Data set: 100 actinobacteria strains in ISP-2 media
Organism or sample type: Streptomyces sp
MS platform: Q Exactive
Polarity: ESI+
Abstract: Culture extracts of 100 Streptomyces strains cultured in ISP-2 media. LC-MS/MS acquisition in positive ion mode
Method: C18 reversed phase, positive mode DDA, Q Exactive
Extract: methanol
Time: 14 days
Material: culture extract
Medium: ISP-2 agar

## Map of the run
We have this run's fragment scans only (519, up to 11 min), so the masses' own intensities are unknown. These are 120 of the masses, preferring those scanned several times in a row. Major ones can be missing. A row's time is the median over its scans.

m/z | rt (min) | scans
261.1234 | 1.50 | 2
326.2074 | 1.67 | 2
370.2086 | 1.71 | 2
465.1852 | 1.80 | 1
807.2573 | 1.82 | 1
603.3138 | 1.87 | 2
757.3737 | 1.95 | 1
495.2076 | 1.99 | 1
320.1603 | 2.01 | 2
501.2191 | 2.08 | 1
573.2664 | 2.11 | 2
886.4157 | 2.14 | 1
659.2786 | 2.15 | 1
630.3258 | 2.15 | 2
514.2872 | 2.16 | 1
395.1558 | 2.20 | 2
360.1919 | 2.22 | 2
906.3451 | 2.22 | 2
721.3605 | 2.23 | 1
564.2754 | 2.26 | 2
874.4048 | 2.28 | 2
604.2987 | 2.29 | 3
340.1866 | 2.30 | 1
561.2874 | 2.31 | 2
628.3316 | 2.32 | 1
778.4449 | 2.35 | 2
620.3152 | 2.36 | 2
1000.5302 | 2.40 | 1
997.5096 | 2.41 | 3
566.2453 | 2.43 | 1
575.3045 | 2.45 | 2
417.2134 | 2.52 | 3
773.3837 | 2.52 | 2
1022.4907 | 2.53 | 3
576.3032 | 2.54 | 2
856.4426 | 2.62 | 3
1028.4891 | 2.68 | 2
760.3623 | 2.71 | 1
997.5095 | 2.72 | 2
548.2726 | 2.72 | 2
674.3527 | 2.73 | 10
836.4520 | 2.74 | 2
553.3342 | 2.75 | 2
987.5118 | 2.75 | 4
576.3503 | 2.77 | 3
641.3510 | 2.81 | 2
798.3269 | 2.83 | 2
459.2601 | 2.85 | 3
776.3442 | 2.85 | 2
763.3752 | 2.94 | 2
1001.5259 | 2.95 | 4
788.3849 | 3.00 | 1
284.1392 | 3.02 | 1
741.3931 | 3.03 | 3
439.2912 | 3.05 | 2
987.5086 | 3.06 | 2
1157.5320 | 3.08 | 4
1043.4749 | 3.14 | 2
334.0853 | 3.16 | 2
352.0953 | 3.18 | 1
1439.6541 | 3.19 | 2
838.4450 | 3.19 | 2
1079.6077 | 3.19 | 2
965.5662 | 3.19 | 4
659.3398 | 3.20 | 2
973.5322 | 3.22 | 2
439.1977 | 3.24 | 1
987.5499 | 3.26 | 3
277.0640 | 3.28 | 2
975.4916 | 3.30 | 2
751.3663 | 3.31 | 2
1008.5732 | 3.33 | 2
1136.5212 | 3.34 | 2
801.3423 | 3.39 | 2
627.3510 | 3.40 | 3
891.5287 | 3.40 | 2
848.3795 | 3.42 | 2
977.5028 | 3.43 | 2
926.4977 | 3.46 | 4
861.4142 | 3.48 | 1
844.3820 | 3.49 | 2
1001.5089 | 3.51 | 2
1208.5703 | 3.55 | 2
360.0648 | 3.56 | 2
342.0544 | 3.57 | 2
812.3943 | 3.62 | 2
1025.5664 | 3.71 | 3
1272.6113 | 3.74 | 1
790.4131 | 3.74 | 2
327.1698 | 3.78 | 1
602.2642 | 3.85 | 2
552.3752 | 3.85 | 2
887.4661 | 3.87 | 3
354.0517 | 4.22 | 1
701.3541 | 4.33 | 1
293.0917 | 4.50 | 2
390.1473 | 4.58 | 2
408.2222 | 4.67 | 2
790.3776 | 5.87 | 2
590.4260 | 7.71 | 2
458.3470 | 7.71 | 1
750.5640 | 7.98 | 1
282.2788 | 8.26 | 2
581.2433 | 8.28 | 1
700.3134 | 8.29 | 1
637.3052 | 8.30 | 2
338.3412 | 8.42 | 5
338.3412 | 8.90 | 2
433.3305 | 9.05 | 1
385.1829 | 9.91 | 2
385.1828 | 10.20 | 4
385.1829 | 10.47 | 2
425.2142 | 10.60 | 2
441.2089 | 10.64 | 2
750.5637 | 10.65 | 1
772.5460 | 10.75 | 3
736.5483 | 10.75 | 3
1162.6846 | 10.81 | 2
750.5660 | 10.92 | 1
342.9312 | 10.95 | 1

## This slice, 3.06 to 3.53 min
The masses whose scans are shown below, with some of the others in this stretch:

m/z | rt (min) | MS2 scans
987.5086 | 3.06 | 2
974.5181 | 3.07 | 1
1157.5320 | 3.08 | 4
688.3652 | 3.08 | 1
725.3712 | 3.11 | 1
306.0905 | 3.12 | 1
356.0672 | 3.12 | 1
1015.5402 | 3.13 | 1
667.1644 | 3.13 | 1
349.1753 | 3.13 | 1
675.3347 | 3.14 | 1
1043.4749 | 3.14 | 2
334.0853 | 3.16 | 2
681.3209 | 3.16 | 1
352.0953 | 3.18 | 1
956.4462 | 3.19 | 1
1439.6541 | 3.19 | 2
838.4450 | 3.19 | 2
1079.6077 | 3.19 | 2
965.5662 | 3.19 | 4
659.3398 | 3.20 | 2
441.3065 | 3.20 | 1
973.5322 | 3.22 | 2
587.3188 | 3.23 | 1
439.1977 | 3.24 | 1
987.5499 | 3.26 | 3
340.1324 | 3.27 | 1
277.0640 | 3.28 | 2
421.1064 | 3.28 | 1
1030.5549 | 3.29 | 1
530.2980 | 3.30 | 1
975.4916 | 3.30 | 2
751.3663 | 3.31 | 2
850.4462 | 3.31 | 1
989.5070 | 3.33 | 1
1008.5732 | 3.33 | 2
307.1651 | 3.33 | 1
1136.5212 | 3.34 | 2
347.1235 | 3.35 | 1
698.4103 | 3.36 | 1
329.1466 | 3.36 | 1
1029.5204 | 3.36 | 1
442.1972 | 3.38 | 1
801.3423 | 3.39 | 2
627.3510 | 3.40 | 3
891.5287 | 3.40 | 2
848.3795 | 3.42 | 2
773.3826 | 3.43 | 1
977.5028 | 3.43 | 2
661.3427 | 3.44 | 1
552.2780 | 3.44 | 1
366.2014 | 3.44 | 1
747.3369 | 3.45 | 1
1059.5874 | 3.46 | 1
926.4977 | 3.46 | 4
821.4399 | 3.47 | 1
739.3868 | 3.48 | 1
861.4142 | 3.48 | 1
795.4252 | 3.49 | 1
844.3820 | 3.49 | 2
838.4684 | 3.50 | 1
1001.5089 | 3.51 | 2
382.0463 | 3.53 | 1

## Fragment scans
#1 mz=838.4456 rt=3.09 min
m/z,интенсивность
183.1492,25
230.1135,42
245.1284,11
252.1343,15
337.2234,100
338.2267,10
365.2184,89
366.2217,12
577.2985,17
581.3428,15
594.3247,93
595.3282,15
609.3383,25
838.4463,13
[M+H]+ of C41H59N9O10; a weak lead is CCC(C)C(NC(=O)C1CCCN1C(=O)CNC(=O)C1CCCN1C(=O)C(Cc1ccccc1)NC(=O)C1CCCN1)C(=O)N1CCCC1C(=O)NC(CC(N)=O)C(=O)O or something close to it. Estimated probability 0.51.
Peak assignments: m/z 183.1492 C10H19N2O+; m/z 230.1135 C9H16N3O4+; m/z 245.1284 C14H17N2O2+; m/z 252.1343 C12H18N3O3+; m/z 838.4463 precursor

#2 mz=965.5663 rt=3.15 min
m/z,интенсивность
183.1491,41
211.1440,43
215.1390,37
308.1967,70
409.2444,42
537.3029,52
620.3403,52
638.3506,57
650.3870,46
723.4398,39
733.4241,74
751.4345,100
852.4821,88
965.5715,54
[M+H]+ of C45H76N10O13; a weak lead is CCC(C)C(N)C(=O)N1CCCC1C(=O)N1CCCC1C(=O)NC(CC(C)C)C(=O)NC(C(=O)NC(CCC(N)=O)C(=O)NC(C(=O)N1CCCC1C(=O)NC(C(=O)O)C(C)C)C(C)O)C(C)O or something close to it. Estimated probability 0.50.
Peak assignments: m/z 183.1491 C10H19N2O+; m/z 211.1440 C11H19N2O2+; m/z 215.1390 C10H19N2O3+; m/z 308.1967 C16H26N3O3+; m/z 965.5715 precursor

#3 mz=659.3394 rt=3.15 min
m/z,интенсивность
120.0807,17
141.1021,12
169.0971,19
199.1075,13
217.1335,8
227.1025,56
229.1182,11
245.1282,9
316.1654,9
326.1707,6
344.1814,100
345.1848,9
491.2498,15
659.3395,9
Likely formula C32H46N6O9 ([M+H]+, ion C32H47N6O9+). Estimated probability 1.00.
Chance of each structure for C32H46N6O9 [M+H]+: CC(N)C(=O)N1CCCC1C(=O)NC(Cc1ccccc1)C(=O)N1CCCC1C(=O)NC(CCC(=O)O)C(=O)NC(C(=O)O)C(C)C (in silico) (0.23); not listed (0.77)
Peak assignments: m/z 120.0807 C8H10N+; m/z 141.1021 C7H13N2O+; m/z 169.0971 C8H13N2O2+; m/z 199.1075 C9H15N2O3+; m/z 217.1335 C13H17N2O+; m/z 227.1025 C10H15N2O4+; m/z 229.1182 C10H17N2O4+; m/z 245.1282 C14H17N2O2+; m/z 316.1654 C17H22N3O3+; m/z 326.1707 C15H24N3O5+; m/z 344.1814 C15H26N3O6+; m/z 491.2498 C24H35N4O7+; m/z 659.3395 precursor

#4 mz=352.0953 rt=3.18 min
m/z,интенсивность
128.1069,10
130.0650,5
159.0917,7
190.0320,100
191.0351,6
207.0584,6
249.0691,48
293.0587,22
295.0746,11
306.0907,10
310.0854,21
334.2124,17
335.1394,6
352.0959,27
Likely formula C15H17N3O5S ([M+H]+, ion C15H18N3O5S+). Estimated probability 0.90.
Peak assignments: m/z 128.1069 C7H14NO+; m/z 130.0650 C9H8N+; m/z 159.0917 C10H11N2+; m/z 190.0320 C10H8NOS+; m/z 207.0584 C10H11N2OS+; m/z 249.0691 C12H13N2O2S+; m/z 293.0587 C13H13N2O4S+; m/z 295.0746 C13H15N2O4S+; m/z 306.0907 C14H16N3O3S+; m/z 310.0854 C13H16N3O4S+; m/z 352.0959 precursor

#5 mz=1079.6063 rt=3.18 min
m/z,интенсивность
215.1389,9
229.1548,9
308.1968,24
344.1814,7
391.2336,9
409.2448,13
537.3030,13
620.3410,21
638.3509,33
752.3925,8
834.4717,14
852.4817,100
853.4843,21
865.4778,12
[M+H]+ of C49H82N12O15; a weak lead is CCC(C)C(NC(=O)C(N)CC(N)=O)C(=O)N1CCCC1C(=O)N1CCCC1C(=O)NC(CC(C)C)C(=O)NC(C(=O)NC(CCC(N)=O)C(=O)NC(C(=O)N1CCCC1C(=O)NC(C(=O)O)C(C)C)C(C)O)C(C)O or something close to it. Estimated probability 0.51.
Chance of each structure for C49H82N12O15 [M+H]+: CCC(C)C(NC(=O)C(N)CC(N)=O)C(=O)N1CCCC1C(=O)N1CCCC1C(=O)NC(CC(C)C)C(=O)NC(C(=O)NC(CCC(N)=O)C(=O)NC(C(=O)N1CCCC1C(=O)NC(C(=O)O)C(C)C)C(C)O)C(C)O (0.23); not listed (0.77)
Peak assignments: m/z 215.1389 C10H19N2O3+; m/z 229.1548 C11H21N2O3+; m/z 308.1968 C16H26N3O3+

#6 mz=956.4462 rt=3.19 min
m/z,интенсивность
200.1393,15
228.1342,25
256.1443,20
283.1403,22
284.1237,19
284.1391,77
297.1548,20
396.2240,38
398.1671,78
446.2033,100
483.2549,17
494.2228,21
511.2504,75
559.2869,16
Not annotated.

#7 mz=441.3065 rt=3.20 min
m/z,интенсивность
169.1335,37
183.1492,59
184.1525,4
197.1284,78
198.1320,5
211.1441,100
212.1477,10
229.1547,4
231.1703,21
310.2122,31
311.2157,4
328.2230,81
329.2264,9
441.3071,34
Likely formula C22H40N4O5 ([M+H]+, ion C22H41N4O5+). Estimated probability 1.00.
Peak assignments: m/z 169.1335 C9H17N2O+; m/z 183.1492 C10H19N2O+; m/z 197.1284 C10H17N2O2+; m/z 211.1441 C11H19N2O2+; m/z 229.1547 C11H21N2O3+; m/z 231.1703 C11H23N2O3+; m/z 310.2122 C16H28N3O3+; m/z 328.2230 C16H30N3O4+; m/z 441.3071 precursor

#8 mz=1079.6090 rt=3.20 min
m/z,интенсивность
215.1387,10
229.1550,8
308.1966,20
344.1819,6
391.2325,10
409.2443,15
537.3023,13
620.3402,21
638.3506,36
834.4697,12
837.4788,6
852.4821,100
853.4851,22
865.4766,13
[M+H]+ of C49H82N12O15; a weak lead is CCC(C)C(NC(=O)C(N)CC(N)=O)C(=O)N1CCCC1C(=O)N1CCCC1C(=O)NC(CC(C)C)C(=O)NC(C(=O)NC(CCC(N)=O)C(=O)NC(C(=O)N1CCCC1C(=O)NC(C(=O)O)C(C)C)C(C)O)C(C)O or something close to it. Estimated probability 0.51.
Chance of each structure for C49H82N12O15 [M+H]+: CCC(C)C(NC(=O)C(N)CC(N)=O)C(=O)N1CCCC1C(=O)N1CCCC1C(=O)NC(CC(C)C)C(=O)NC(C(=O)NC(CCC(N)=O)C(=O)NC(C(=O)N1CCCC1C(=O)NC(C(=O)O)C(C)C)C(C)O)C(C)O (0.23); not listed (0.77)
Peak assignments: m/z 215.1387 C10H19N2O3+; m/z 229.1550 C11H21N2O3+; m/z 308.1966 C16H26N3O3+

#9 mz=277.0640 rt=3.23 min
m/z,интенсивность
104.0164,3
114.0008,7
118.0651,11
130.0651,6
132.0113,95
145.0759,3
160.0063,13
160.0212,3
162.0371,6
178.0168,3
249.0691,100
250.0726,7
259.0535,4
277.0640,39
Ion formula C13H13N2O3S+; adduct and structure open. Estimated probability 0.99.
Peak assignments: m/z 114.0008 C4H4NOS+; m/z 118.0651 C8H8N+; m/z 130.0651 C9H8N+; m/z 132.0113 C4H6NO2S+; m/z 160.0063 C5H6NO3S+; m/z 162.0371 C9H8NS+; m/z 249.0691 C12H13N2O2S+; m/z 277.0640 precursor

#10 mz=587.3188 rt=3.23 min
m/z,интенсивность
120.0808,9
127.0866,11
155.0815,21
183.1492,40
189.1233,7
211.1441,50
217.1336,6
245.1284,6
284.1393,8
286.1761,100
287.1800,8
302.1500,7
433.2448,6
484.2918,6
Likely formula C29H42N6O7 ([M+H]+, ion C29H43N6O7+). Estimated probability 0.98.
Chance of each structure for C29H42N6O7 [M+H]+: CC(C)CC(NC(=O)C1CCCN1C(=O)C(Cc1ccccc1)NC(=O)C1CCCN1C(=O)CN)C(=O)NCC(=O)O (in silico) (0.13); CCC(C)C(NC(=O)C1CCCN1C(=O)C(Cc1ccccc1)NC(=O)C1CCCN1C(=O)CN)C(=O)NCC(=O)O (in silico) (0.06); not listed (0.81)
Peak assignments: m/z 120.0808 C8H10N+; m/z 127.0866 C6H11N2O+; m/z 155.0815 C7H11N2O2+; m/z 183.1492 C10H19N2O+; m/z 189.1233 C8H17N2O3+; m/z 211.1441 C11H19N2O2+; m/z 217.1336 C13H17N2O+; m/z 245.1284 C14H17N2O2+; m/z 284.1393 C16H18N3O2+; m/z 286.1761 C13H24N3O4+; m/z 302.1500 C16H20N3O3+; m/z 433.2448 C22H33N4O5+; m/z 484.2918 C26H38N5O4+

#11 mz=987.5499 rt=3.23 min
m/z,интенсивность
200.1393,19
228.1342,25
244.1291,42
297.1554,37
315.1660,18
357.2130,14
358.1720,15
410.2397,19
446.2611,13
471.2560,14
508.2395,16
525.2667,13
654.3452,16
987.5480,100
Elutes with scan 2, and together they fit one molecule, C45H76N10O13, as [M+H]+ there and [M+Na]+ here. So this ion is probably C45H76N10NaO13+.
Peak assignments: m/z 200.1393 C9H18N3O2+; m/z 228.1342 C10H18N3O3+; m/z 987.5480 precursor

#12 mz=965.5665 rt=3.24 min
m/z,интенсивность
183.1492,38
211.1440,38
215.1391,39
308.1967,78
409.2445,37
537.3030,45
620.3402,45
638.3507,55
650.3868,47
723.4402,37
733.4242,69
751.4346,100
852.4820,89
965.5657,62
[M+H]+ of C45H76N10O13; a weak lead is CCC(C)C(N)C(=O)N1CCCC1C(=O)N1CCCC1C(=O)NC(CC(C)C)C(=O)NC(C(=O)NC(CCC(N)=O)C(=O)NC(C(=O)N1CCCC1C(=O)NC(C(=O)O)C(C)C)C(C)O)C(C)O or something close to it. Estimated probability 0.50. Class: Polypeptides.
Peak assignments: m/z 183.1492 C10H19N2O+; m/z 211.1440 C11H19N2O2+; m/z 215.1391 C10H19N2O3+; m/z 308.1967 C16H26N3O3+; m/z 965.5657 precursor

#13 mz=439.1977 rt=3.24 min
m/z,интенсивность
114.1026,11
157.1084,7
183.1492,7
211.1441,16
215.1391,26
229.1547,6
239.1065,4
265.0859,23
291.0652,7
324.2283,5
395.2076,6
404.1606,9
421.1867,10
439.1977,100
Likely formula C23H26N4O5 ([M+H]+, ion C23H27N4O5+). Estimated probability 0.77.
Chance of each structure for C23H26N4O5 [M+H]+: NC(N)=NCCCCNC(=O)C=Cc1ccc2c(c1)C(C(=O)O)C(c1ccc(O)cc1)O2 (0.09); NC(N)=NCCCCNC(=O)C1c2cc(C=CC(=O)O)ccc2OC1c1ccc(O)cc1 (0.09); N=C(N)NCCCCNC(=O)C1C(=Cc2ccc(O)cc2)C(=O)OC1c1ccc(O)cc1 (in silico) (0.03); not listed (0.79)
Peak assignments: m/z 114.1026 C5H12N3+; m/z 157.1084 C6H13N4O+; m/z 183.1492 C10H19N2O+; m/z 211.1441 C11H19N2O2+; m/z 215.1391 C10H19N2O3+; m/z 229.1547 C11H21N2O3+; m/z 239.1065 C16H15O2+; m/z 265.0859 C17H13O3+; m/z 291.0652 C18H11O4+; m/z 395.2076 C22H27N4O3+; m/z 404.1606 C23H22N3O4+; m/z 421.1867 C23H25N4O4+; m/z 439.1977 precursor

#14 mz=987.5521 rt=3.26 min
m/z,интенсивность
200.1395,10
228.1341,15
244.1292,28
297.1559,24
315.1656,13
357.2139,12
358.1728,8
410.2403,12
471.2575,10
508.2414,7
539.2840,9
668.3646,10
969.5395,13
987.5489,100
Elutes with scan 2, and together they fit one molecule, C45H76N10O13, as [M+H]+ there and [M+Na]+ here. That would make the ion C45H76N10NaO13+.
Peak assignments: m/z 200.1395 C9H18N3O2+; m/z 228.1341 C10H18N3O3+; m/z 969.5395 C45H74N10NaO12+; m/z 987.5489 precursor

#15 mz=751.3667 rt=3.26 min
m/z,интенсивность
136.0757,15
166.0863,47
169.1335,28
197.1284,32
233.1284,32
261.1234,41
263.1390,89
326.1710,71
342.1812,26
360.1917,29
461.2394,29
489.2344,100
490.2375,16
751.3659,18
Likely CC(C)C(NC(=O)C1CCCN1C(=O)C(N)Cc1ccc(O)cc1)C(=O)NC(CCC(=O)O)C(=O)N1CCCC1C(=O)NC(Cc1ccccc1)C(=O)O or a close isomer (C38H50N6O10, [M+H]+). Estimated probability 0.79. Class: Carboxylic acids and derivatives.
Peak assignments: m/z 136.0757 C8H10NO+; m/z 166.0863 C9H12NO2+; m/z 169.1335 C9H17N2O+; m/z 197.1284 C10H17N2O2+; m/z 233.1284 C13H17N2O2+; m/z 261.1234 C14H17N2O3+; m/z 263.1390 C14H19N2O3+; m/z 326.1710 C15H24N3O5+; m/z 342.1812 C19H24N3O3+; m/z 360.1917 C19H26N3O4+; m/z 489.2344 C24H33N4O7+; m/z 751.3659 precursor

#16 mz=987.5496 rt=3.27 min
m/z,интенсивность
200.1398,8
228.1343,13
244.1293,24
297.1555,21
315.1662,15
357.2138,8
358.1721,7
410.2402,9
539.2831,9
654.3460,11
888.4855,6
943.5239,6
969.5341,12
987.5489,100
Elutes with scan 2, and the two masses fit one molecule, C45H76N10O13, as [M+H]+ there and [M+Na]+ here. The ion is then C45H76N10NaO13+.
Peak assignments: m/z 200.1398 C9H18N3O2+; m/z 228.1343 C10H18N3O3+; m/z 888.4855 C42H66N9O12+; m/z 969.5341 C45H74N10NaO12+; m/z 987.5489 precursor

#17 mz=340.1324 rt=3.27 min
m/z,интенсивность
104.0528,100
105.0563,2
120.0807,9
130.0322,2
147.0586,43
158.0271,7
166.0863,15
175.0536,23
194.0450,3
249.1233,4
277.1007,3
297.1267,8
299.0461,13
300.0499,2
Likely formula C15H21N3O4S ([M+H]+, ion C15H22N3O4S+). Estimated probability 0.76.
Chance of each structure for C15H21N3O4S [M+H]+: CSCCC(NC(N)=O)C(=O)NC(Cc1ccccc1)C(=O)O (in silico) (0.14); not listed (0.86)
Peak assignments: m/z 104.0528 C4H10NS+; m/z 120.0807 C8H10N+; m/z 147.0586 C5H11N2OS+; m/z 158.0271 C6H8NO2S+; m/z 166.0863 C9H12NO2+; m/z 297.1267 C14H21N2O3S+

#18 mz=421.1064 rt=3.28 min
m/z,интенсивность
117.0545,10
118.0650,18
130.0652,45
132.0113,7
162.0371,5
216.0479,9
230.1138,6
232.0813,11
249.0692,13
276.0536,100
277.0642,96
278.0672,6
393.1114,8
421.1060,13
Likely formula C19H20N2O7S ([M+H]+, ion C19H21N2O7S+). Estimated probability 0.77.
Peak assignments: m/z 117.0545 C5H9O3+; m/z 118.0650 C8H8N+; m/z 130.0652 C9H8N+; m/z 132.0113 C4H6NO2S+; m/z 162.0371 C9H8NS+; m/z 216.0479 C12H10NOS+; m/z 232.0813 C9H14NO6+; m/z 249.0692 C12H13N2O2S+; m/z 276.0536 C10H14NO6S+; m/z 277.0642 C13H13N2O3S+; m/z 393.1114 C18H21N2O6S+; m/z 421.1060 precursor

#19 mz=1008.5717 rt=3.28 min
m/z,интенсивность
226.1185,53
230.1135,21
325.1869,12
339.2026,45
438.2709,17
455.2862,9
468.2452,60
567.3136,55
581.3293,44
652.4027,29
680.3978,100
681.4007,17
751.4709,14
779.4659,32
[M+H]+ of C46H77N11O14; a weak lead is CCC(C)C(NC(=O)C(CCC(=O)O)NC(=O)C(CC(C)C)NC(=O)C(CCC(N)=O)NC(=O)C1CCCN1C(=O)C(N)C(C)C)C(=O)NC(C(=O)N1CCCC1C(=O)NC(CC(N)=O)C(=O)O)C(C)C or something close to it. Estimated probability 0.51.
Chance of each structure for C46H77N11O14 [M+H]+: CCC(C)C(NC(=O)C(CCC(=O)O)NC(=O)C(CC(C)C)NC(=O)C(CCC(N)=O)NC(=O)C1CCCN1C(=O)C(N)C(C)C)C(=O)NC(C(=O)N1CCCC1C(=O)NC(CC(N)=O)C(=O)O)C(C)C (0.26); not listed (0.74)
Peak assignments: m/z 226.1185 C10H16N3O3+; m/z 230.1135 C9H16N3O4+

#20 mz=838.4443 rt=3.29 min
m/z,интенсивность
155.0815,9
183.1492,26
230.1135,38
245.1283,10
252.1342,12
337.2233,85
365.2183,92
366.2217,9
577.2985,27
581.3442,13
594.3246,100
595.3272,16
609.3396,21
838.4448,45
[M+H]+ of C41H59N9O10; a weak lead is CCC(C)C(NC(=O)C1CCCN1C(=O)CNC(=O)C1CCCN1C(=O)C(Cc1ccccc1)NC(=O)C1CCCN1)C(=O)N1CCCC1C(=O)NC(CC(N)=O)C(=O)O or something close to it. Estimated probability 0.52. Class: Peptidomimetics.
Peak assignments: m/z 155.0815 C7H11N2O2+; m/z 183.1492 C10H19N2O+; m/z 230.1135 C9H16N3O4+; m/z 245.1283 C14H17N2O2+; m/z 252.1342 C12H18N3O3+; m/z 838.4448 precursor

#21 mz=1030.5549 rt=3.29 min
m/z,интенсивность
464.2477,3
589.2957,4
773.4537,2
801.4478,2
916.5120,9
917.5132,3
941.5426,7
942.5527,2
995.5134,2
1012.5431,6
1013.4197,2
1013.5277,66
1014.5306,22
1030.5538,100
Appears at about the same time as scan 19, and together they fit one molecule, C46H77N11O14, as [M+H]+ there and [M+Na]+ here. [M+Na]+ of C46H77N11O14; a weak lead is CCC(C)C(NC(=O)C(CCC(=O)O)NC(=O)C(CC(C)C)NC(=O)C(CCC(N)=O)NC(=O)C1CCCN1C(=O)C(N)C(C)C)C(=O)NC(C(=O)N1CCCC1C(=O)NC(CC(N)=O)C(=O)O)C(C)C or something close to it. This ion alone may not settle the call. Estimated probability 0.51.
Peak assignments: m/z 1012.5431 C46H75N11NaO13+; m/z 1013.5277 C46H74N10NaO14+; m/z 1030.5538 precursor

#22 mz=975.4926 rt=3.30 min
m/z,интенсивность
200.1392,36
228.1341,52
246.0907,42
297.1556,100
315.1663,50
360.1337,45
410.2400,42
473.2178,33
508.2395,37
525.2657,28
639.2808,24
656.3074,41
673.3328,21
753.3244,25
Unknown.

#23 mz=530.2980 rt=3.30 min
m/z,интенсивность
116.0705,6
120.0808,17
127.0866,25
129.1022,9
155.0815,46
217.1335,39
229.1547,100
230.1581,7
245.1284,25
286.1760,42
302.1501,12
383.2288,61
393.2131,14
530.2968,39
Likely formula C27H39N5O6 ([M+H]+, ion C27H40N5O6+). Estimated probability 0.99.
Peak assignments: m/z 116.0705 C5H10NO2+; m/z 120.0808 C8H10N+; m/z 127.0866 C6H11N2O+; m/z 155.0815 C7H11N2O2+; m/z 217.1335 C13H17N2O+; m/z 229.1547 C11H21N2O3+; m/z 245.1284 C14H17N2O2+; m/z 286.1760 C13H24N3O4+; m/z 302.1501 C16H20N3O3+; m/z 383.2288 C18H31N4O5+; m/z 393.2131 C19H29N4O5+; m/z 530.2968 precursor

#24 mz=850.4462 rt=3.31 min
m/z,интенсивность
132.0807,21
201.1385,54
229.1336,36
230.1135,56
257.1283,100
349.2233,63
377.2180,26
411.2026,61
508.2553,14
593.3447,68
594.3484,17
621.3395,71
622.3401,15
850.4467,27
Best ion formula, uncertain: C42H60N9O10+. Estimated probability 0.59.
Peak assignments: m/z 132.0807 C9H10N+; m/z 201.1385 C13H17N2+; m/z 229.1336 C14H17N2O+; m/z 230.1135 C9H16N3O4+; m/z 257.1283 C15H17N2O2+; m/z 850.4467 precursor

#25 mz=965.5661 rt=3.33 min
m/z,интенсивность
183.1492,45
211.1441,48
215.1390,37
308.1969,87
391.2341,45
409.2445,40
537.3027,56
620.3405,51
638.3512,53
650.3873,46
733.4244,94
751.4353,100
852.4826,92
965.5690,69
[M+H]+ of C45H76N10O13; a weak lead is CCC(C)C(N)C(=O)N1CCCC1C(=O)N1CCCC1C(=O)NC(CC(C)C)C(=O)NC(C(=O)NC(CCC(N)=O)C(=O)NC(C(=O)N1CCCC1C(=O)NC(C(=O)O)C(C)C)C(C)O)C(C)O or something close to it. Estimated probability 0.50.
Peak assignments: m/z 183.1492 C10H19N2O+; m/z 211.1441 C11H19N2O2+; m/z 215.1390 C10H19N2O3+; m/z 308.1969 C16H26N3O3+; m/z 965.5690 precursor

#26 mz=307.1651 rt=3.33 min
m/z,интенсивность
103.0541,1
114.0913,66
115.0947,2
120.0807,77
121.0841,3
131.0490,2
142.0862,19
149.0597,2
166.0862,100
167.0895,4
[M+H]+ of C16H22N2O4; a weak lead is Acetyl-valyl-phenylalanine, CC(=O)NC(C(=O)NC(Cc1ccccc1)C(=O)O)C(C)C or something close to it. Estimated probability 0.53.
Peak assignments: m/z 114.0913 C6H12NO+; m/z 120.0807 C8H10N+; m/z 142.0862 C7H12NO2+; m/z 166.0862 C9H12NO2+

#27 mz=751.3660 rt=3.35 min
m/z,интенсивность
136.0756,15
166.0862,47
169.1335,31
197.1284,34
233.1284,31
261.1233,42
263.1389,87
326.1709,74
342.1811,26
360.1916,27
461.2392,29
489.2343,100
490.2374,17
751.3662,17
Likely CC(C)C(NC(=O)C1CCCN1C(=O)C(N)Cc1ccc(O)cc1)C(=O)NC(CCC(=O)O)C(=O)N1CCCC1C(=O)NC(Cc1ccccc1)C(=O)O or a close isomer (C38H50N6O10, [M+H]+). Estimated probability 0.79. Class: Carboxylic acids and derivatives.
Peak assignments: m/z 136.0756 C8H10NO+; m/z 166.0862 C9H12NO2+; m/z 169.1335 C9H17N2O+; m/z 197.1284 C10H17N2O2+; m/z 233.1284 C13H17N2O2+; m/z 261.1233 C14H17N2O3+; m/z 263.1389 C14H19N2O3+; m/z 326.1709 C15H24N3O5+; m/z 342.1811 C19H24N3O3+; m/z 360.1916 C19H26N3O4+; m/z 489.2343 C24H33N4O7+; m/z 751.3662 precursor

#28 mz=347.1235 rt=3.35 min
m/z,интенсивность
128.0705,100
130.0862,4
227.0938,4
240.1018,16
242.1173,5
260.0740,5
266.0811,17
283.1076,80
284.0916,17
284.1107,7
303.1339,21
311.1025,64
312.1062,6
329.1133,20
Ion formula C17H19N2O6+; adduct and structure open. Estimated probability 0.96.
Peak assignments: m/z 128.0705 C6H10NO2+; m/z 240.1018 C15H14NO2+; m/z 242.1173 C15H16NO2+; m/z 266.0811 C16H12NO3+; m/z 283.1076 C16H15N2O3+; m/z 284.0916 C16H14NO4+; m/z 303.1339 C16H19N2O4+; m/z 311.1025 C17H15N2O4+; m/z 329.1133 C17H17N2O5+

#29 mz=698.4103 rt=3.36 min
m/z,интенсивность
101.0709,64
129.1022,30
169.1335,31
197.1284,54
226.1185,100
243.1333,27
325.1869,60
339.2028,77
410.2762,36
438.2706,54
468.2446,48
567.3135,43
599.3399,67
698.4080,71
Likely formula C32H55N7O10 ([M+H]+, ion C32H56N7O10+). Estimated probability 0.94. Class: Carboxylic acids and derivatives.
Peak assignments: m/z 101.0709 C4H9N2O+; m/z 169.1335 C9H17N2O+; m/z 197.1284 C10H17N2O2+; m/z 226.1185 C10H16N3O3+; m/z 243.1333 C11H19N2O4+; m/z 468.2446 C21H34N5O7+; m/z 599.3399 C27H47N6O9+; m/z 698.4080 precursor

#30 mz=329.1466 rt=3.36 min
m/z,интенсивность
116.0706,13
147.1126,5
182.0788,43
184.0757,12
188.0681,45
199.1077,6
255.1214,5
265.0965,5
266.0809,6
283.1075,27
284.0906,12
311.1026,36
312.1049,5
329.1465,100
Appears at about the same time as scan 26, and the two masses fit one molecule, C16H22N2O4, as [M+H]+ there and [M+Na]+ here. The ion is then C16H22N2NaO4+.
Peak assignments: m/z 116.0706 C5H10NO2+; m/z 147.1126 C6H15N2O2+; m/z 182.0788 C7H13NNaO3+; m/z 184.0757 C12H10NO+; m/z 188.0681 C9H11NNaO2+; m/z 199.1077 C9H15N2O3+; m/z 284.0906 C14H15NNaO4+; m/z 329.1465 precursor

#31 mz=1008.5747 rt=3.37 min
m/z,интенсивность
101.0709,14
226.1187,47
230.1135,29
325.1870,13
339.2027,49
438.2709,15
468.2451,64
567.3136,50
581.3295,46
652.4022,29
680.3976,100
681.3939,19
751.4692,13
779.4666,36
[M+H]+ of C46H77N11O14; a weak lead is CCC(C)C(NC(=O)C(CCC(=O)O)NC(=O)C(CC(C)C)NC(=O)C(CCC(N)=O)NC(=O)C1CCCN1C(=O)C(N)C(C)C)C(=O)NC(C(=O)N1CCCC1C(=O)NC(CC(N)=O)C(=O)O)C(C)C or something close to it. Estimated probability 0.51.
Chance of each structure for C46H77N11O14 [M+H]+: CCC(C)C(NC(=O)C(CCC(=O)O)NC(=O)C(CC(C)C)NC(=O)C(CCC(N)=O)NC(=O)C1CCCN1C(=O)C(N)C(C)C)C(=O)NC(C(=O)N1CCCC1C(=O)NC(CC(N)=O)C(=O)O)C(C)C (0.26); not listed (0.74)
Peak assignments: m/z 101.0709 C4H9N2O+; m/z 226.1187 C10H16N3O3+; m/z 230.1135 C9H16N3O4+

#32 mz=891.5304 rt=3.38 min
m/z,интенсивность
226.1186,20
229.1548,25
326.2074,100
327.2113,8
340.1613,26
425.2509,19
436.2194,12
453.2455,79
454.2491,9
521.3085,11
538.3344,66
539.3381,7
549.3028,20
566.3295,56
[M+H]+ of C42H70N10O11; a weak lead is CCC(C)C(NC(=O)C(CC(N)=O)NC(=O)C(CCC(N)=O)NC(=O)C1CCCN1C(=O)C(N)CC(C)C)C(=O)N1CCCC1C(=O)N1CCCC1C(=O)NC(CC(C)C)C(=O)O or something close to it. Estimated probability 0.51.
Chance of each structure for C42H70N10O11 [M+H]+: CCC(C)C(NC(=O)C(CC(N)=O)NC(=O)C(CCC(N)=O)NC(=O)C1CCCN1C(=O)C(N)CC(C)C)C(=O)N1CCCC1C(=O)N1CCCC1C(=O)NC(CC(C)C)C(=O)O (0.13); not listed (0.87)
Peak assignments: m/z 226.1186 C10H16N3O3+; m/z 229.1548 C11H21N2O3+

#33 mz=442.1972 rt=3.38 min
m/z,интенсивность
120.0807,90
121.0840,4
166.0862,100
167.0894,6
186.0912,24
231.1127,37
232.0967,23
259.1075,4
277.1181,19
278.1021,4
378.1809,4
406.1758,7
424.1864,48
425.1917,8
Likely formula C23H27N3O6 ([M+H]+, ion C23H28N3O6+). Estimated probability 1.00. Class: Carboxylic acids and derivatives.
Chance of each structure for C23H27N3O6 [M+H]+: NC(CCC(=O)NC(Cc1ccccc1)C(=O)NC(Cc1ccccc1)C(=O)O)C(=O)O (in silico) (0.09); NC(CCC(=O)NC(Cc1ccccc1)C(=O)O)C(=O)NC(Cc1ccccc1)C(=O)O (in silico) (0.08); Glu-Phe-Phe, NC(CCC(=O)O)C(=O)NC(Cc1ccccc1)C(=O)NC(Cc1ccccc1)C(=O)O (0.04); not listed (0.79)
Peak assignments: m/z 120.0807 C8H10N+; m/z 166.0862 C9H12NO2+; m/z 186.0912 C12H12NO+; m/z 231.1127 C13H15N2O2+; m/z 232.0967 C13H14NO3+; m/z 259.1075 C14H15N2O3+; m/z 277.1181 C14H17N2O4+; m/z 278.1021 C14H16NO5+; m/z 378.1809 C22H24N3O3+; m/z 406.1758 C23H24N3O4+; m/z 424.1864 C23H26N3O5+

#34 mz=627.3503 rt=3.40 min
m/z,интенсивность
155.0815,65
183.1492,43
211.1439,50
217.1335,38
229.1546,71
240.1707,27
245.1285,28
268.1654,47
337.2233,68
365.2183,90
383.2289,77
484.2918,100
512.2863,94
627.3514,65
Likely formula C32H46N6O7 ([M+H]+, ion C32H47N6O7+). Estimated probability 0.91.
Chance of each structure for C32H46N6O7 [M+H]+: Isoleucine, L-prolyl-phenylalanyl-prolylglycyl-prolyl-, CCC(C)C(NC(=O)C1CCCN1C(=O)CNC(=O)C1CCCN1C(=O)C(Cc1ccccc1)NC(=O)C1CCCN1)C(=O)O (0.12); CC(C)CC(NC(=O)C1CCCN1C(=O)CNC(=O)C1CCCN1C(=O)C(N)Cc1ccccc1)C(=O)N1CCCC1C(=O)O (in silico) (0.03); not listed (0.85)
Peak assignments: m/z 155.0815 C7H11N2O2+; m/z 183.1492 C10H19N2O+; m/z 211.1439 C11H19N2O2+; m/z 217.1335 C13H17N2O+; m/z 229.1546 C11H21N2O3+; m/z 240.1707 C12H22N3O2+; m/z 245.1285 C14H17N2O2+; m/z 268.1654 C13H22N3O3+; m/z 365.2183 C18H29N4O4+; m/z 383.2289 C18H31N4O5+; m/z 484.2918 C26H38N5O4+; m/z 512.2863 C27H38N5O5+; m/z 627.3514 precursor

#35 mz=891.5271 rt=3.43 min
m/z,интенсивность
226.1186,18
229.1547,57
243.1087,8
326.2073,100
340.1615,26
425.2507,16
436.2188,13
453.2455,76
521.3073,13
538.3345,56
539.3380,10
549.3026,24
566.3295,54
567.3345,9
[M+H]+ of C42H70N10O11; a weak lead is CCC(C)C(NC(=O)C(CC(N)=O)NC(=O)C(CCC(N)=O)NC(=O)C1CCCN1C(=O)C(N)CC(C)C)C(=O)N1CCCC1C(=O)N1CCCC1C(=O)NC(CC(C)C)C(=O)O or something close to it. Estimated probability 0.51.
Chance of each structure for C42H70N10O11 [M+H]+: CCC(C)C(NC(=O)C(CC(N)=O)NC(=O)C(CCC(N)=O)NC(=O)C1CCCN1C(=O)C(N)CC(C)C)C(=O)N1CCCC1C(=O)N1CCCC1C(=O)NC(CC(C)C)C(=O)O (0.13); not listed (0.87)
Peak assignments: m/z 226.1186 C10H16N3O3+; m/z 229.1547 C11H21N2O3+

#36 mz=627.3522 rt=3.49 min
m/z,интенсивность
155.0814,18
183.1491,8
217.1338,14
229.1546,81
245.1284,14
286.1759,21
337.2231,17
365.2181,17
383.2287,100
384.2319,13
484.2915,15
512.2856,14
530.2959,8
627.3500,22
[M+H]+ of C32H46N6O7; a weak lead is Isoleucine, L-prolyl-phenylalanyl-prolylglycyl-prolyl-, CCC(C)C(NC(=O)C1CCCN1C(=O)CNC(=O)C1CCCN1C(=O)C(Cc1ccccc1)NC(=O)C1CCCN1)C(=O)O or something close to it. Estimated probability 0.70.
Peak assignments: m/z 155.0814 C7H11N2O2+; m/z 183.1491 C10H19N2O+; m/z 217.1338 C13H17N2O+; m/z 229.1546 C11H21N2O3+; m/z 245.1284 C14H17N2O2+; m/z 286.1759 C13H24N3O4+; m/z 365.2181 C18H29N4O4+; m/z 383.2287 C18H31N4O5+; m/z 484.2915 C26H38N5O4+; m/z 512.2856 C27H38N5O5+; m/z 530.2959 C27H40N5O6+; m/z 627.3500 precursor

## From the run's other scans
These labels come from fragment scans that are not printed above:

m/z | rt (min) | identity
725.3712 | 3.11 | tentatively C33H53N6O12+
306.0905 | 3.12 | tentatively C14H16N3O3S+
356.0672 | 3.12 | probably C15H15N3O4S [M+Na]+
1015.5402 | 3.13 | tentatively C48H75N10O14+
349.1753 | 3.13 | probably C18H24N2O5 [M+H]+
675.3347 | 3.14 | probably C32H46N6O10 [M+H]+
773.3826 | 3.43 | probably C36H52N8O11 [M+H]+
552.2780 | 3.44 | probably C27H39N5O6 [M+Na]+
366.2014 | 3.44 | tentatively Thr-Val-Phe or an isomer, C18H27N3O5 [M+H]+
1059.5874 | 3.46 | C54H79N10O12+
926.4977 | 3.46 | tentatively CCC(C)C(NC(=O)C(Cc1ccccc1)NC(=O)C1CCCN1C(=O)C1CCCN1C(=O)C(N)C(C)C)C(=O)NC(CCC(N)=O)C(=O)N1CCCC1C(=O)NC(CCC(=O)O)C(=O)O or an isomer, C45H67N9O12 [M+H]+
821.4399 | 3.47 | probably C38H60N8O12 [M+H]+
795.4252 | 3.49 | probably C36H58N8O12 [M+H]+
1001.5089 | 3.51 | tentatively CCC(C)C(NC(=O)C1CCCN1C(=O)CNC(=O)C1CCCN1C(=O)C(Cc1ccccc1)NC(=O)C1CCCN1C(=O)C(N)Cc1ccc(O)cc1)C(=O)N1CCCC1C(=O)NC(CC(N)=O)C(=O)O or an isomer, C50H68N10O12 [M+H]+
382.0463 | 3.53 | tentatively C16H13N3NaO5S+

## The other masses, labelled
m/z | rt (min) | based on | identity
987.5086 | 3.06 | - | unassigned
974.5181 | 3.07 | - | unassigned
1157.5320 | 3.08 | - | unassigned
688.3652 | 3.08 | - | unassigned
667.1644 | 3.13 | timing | probably [2M+H]+ of the molecule that gives 356.0672 (C15H15N3O4S)
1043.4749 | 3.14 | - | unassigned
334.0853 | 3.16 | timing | probably [M+H-H2O]+ of the molecule that gives 352.0953 (C15H17N3O5S)
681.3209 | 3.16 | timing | probably [M+Na]+ of the molecule that gives 659.3398 (C32H46N6O9)
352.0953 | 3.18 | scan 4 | probably C15H17N3O5S [M+H]+
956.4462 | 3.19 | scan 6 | unassigned
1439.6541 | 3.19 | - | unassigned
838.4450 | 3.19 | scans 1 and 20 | tentatively CCC(C)C(NC(=O)C1CCCN1C(=O)CNC(=O)C1CCCN1C(=O)C(Cc1ccccc1)NC(=O)C1CCCN1)C(=O)N1CCCC1C(=O)NC(CC(N)=O)C(=O)O or an isomer, C41H59N9O10 [M+H]+
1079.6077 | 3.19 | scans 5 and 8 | tentatively CCC(C)C(NC(=O)C(N)CC(N)=O)C(=O)N1CCCC1C(=O)N1CCCC1C(=O)NC(CC(C)C)C(=O)NC(C(=O)NC(CCC(N)=O)C(=O)NC(C(=O)N1CCCC1C(=O)NC(C(=O)O)C(C)C)C(C)O)C(C)O or an isomer, C49H82N12O15 [M+H]+
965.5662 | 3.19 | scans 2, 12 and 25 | tentatively CCC(C)C(N)C(=O)N1CCCC1C(=O)N1CCCC1C(=O)NC(CC(C)C)C(=O)NC(C(=O)NC(CCC(N)=O)C(=O)NC(C(=O)N1CCCC1C(=O)NC(C(=O)O)C(C)C)C(C)O)C(C)O or an isomer, C45H76N10O13 [M+H]+
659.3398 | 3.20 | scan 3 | probably C32H46N6O9 [M+H]+
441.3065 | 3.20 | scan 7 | probably C22H40N4O5 [M+H]+
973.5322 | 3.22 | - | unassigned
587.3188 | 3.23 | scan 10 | probably C29H42N6O7 [M+H]+
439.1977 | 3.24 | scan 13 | probably C23H26N4O5 [M+H]+
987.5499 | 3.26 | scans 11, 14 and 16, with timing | probably [M+Na]+ of the molecule that gives 965.5662 (C45H76N10O13)
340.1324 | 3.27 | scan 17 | probably C15H21N3O4S [M+H]+
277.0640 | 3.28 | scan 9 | C13H13N2O3S+
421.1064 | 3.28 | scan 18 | probably C19H20N2O7S [M+H]+
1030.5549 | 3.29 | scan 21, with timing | probably [M+Na]+ of the molecule that gives 1008.5732 (C46H77N11O14)
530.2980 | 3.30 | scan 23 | probably C27H39N5O6 [M+H]+
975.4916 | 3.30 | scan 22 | unassigned
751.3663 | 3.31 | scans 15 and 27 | likely CC(C)C(NC(=O)C1CCCN1C(=O)C(N)Cc1ccc(O)cc1)C(=O)NC(CCC(=O)O)C(=O)N1CCCC1C(=O)NC(Cc1ccccc1)C(=O)O or an isomer, C38H50N6O10 [M+H]+
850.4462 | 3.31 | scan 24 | tentatively C42H60N9O10+
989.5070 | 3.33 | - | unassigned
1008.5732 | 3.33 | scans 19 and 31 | tentatively CCC(C)C(NC(=O)C(CCC(=O)O)NC(=O)C(CC(C)C)NC(=O)C(CCC(N)=O)NC(=O)C1CCCN1C(=O)C(N)C(C)C)C(=O)NC(C(=O)N1CCCC1C(=O)NC(CC(N)=O)C(=O)O)C(C)C or an isomer, C46H77N11O14 [M+H]+
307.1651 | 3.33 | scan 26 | tentatively Acetyl-valyl-phenylalanine or an isomer, C16H22N2O4 [M+H]+
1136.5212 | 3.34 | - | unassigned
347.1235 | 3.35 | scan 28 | C17H19N2O6+
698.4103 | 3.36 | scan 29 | probably C32H55N7O10 [M+H]+
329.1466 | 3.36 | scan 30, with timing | probably [M+Na]+ of the molecule that gives 307.1651 (tentatively Acetyl-valyl-phenylalanine or an isomer)
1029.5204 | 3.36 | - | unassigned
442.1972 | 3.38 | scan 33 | probably C23H27N3O6 [M+H]+
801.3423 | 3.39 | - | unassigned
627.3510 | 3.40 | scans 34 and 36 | tentatively Isoleucine, L-prolyl-phenylalanyl-prolylglycyl-prolyl- or an isomer, C32H46N6O7 [M+H]+
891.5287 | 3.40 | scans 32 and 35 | tentatively CCC(C)C(NC(=O)C(CC(N)=O)NC(=O)C(CCC(N)=O)NC(=O)C1CCCN1C(=O)C(N)CC(C)C)C(=O)N1CCCC1C(=O)N1CCCC1C(=O)NC(CC(C)C)C(=O)O or an isomer, C42H70N10O11 [M+H]+
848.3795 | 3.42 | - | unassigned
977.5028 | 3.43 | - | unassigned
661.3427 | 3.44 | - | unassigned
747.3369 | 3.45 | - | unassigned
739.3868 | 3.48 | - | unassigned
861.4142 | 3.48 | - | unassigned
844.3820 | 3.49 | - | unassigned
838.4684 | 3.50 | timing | probably [M+NH4]+ of the molecule that gives 821.4399 (C38H60N8O12)

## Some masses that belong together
- At 3.12 min, 2 masses probably come from one molecule, C15H15N3O4S: 356.0672 [M+Na]+ and 667.1644 [2M+H]+.
- At 3.18 min, 2 masses probably come from one molecule, C15H17N3O5S: 352.0953 [M+H]+ and 334.0853 [M+H-H2O]+.
- At 3.19 min, 2 masses probably come from one molecule, tentatively CCC(C)C(N)C(=O)N1CCCC1C(=O)N1CCCC1C(=O)NC(CC(C)C)C(=O)NC(C(=O)NC(CCC(N)=O)C(=O)NC(C(=O)N1CCCC1C(=O)NC(C(=O)O)C(C)C)C(C)O)C(C)O or an isomer (C45H76N10O13): 965.5662 [M+H]+ and 987.5499 [M+Na]+.
- At 3.20 min, 2 masses probably come from one molecule, C32H46N6O9: 659.3398 [M+H]+ and 681.3209 [M+Na]+.
- At 3.33 min, 2 masses probably come from one molecule, tentatively CCC(C)C(NC(=O)C(CCC(=O)O)NC(=O)C(CC(C)C)NC(=O)C(CCC(N)=O)NC(=O)C1CCCN1C(=O)C(N)C(C)C)C(=O)NC(C(=O)N1CCCC1C(=O)NC(CC(N)=O)C(=O)O)C(C)C or an isomer (C46H77N11O14): 1008.5732 [M+H]+ and 1030.5549 [M+Na]+.
- At 3.33 min, 2 masses probably come from one molecule, tentatively Acetyl-valyl-phenylalanine or an isomer (C16H22N2O4): 307.1651 [M+H]+ and 329.1466 [M+Na]+.
- At 3.47 min, 2 masses probably come from one molecule, C38H60N8O12: 821.4399 [M+H]+ and 838.4684 [M+NH4]+.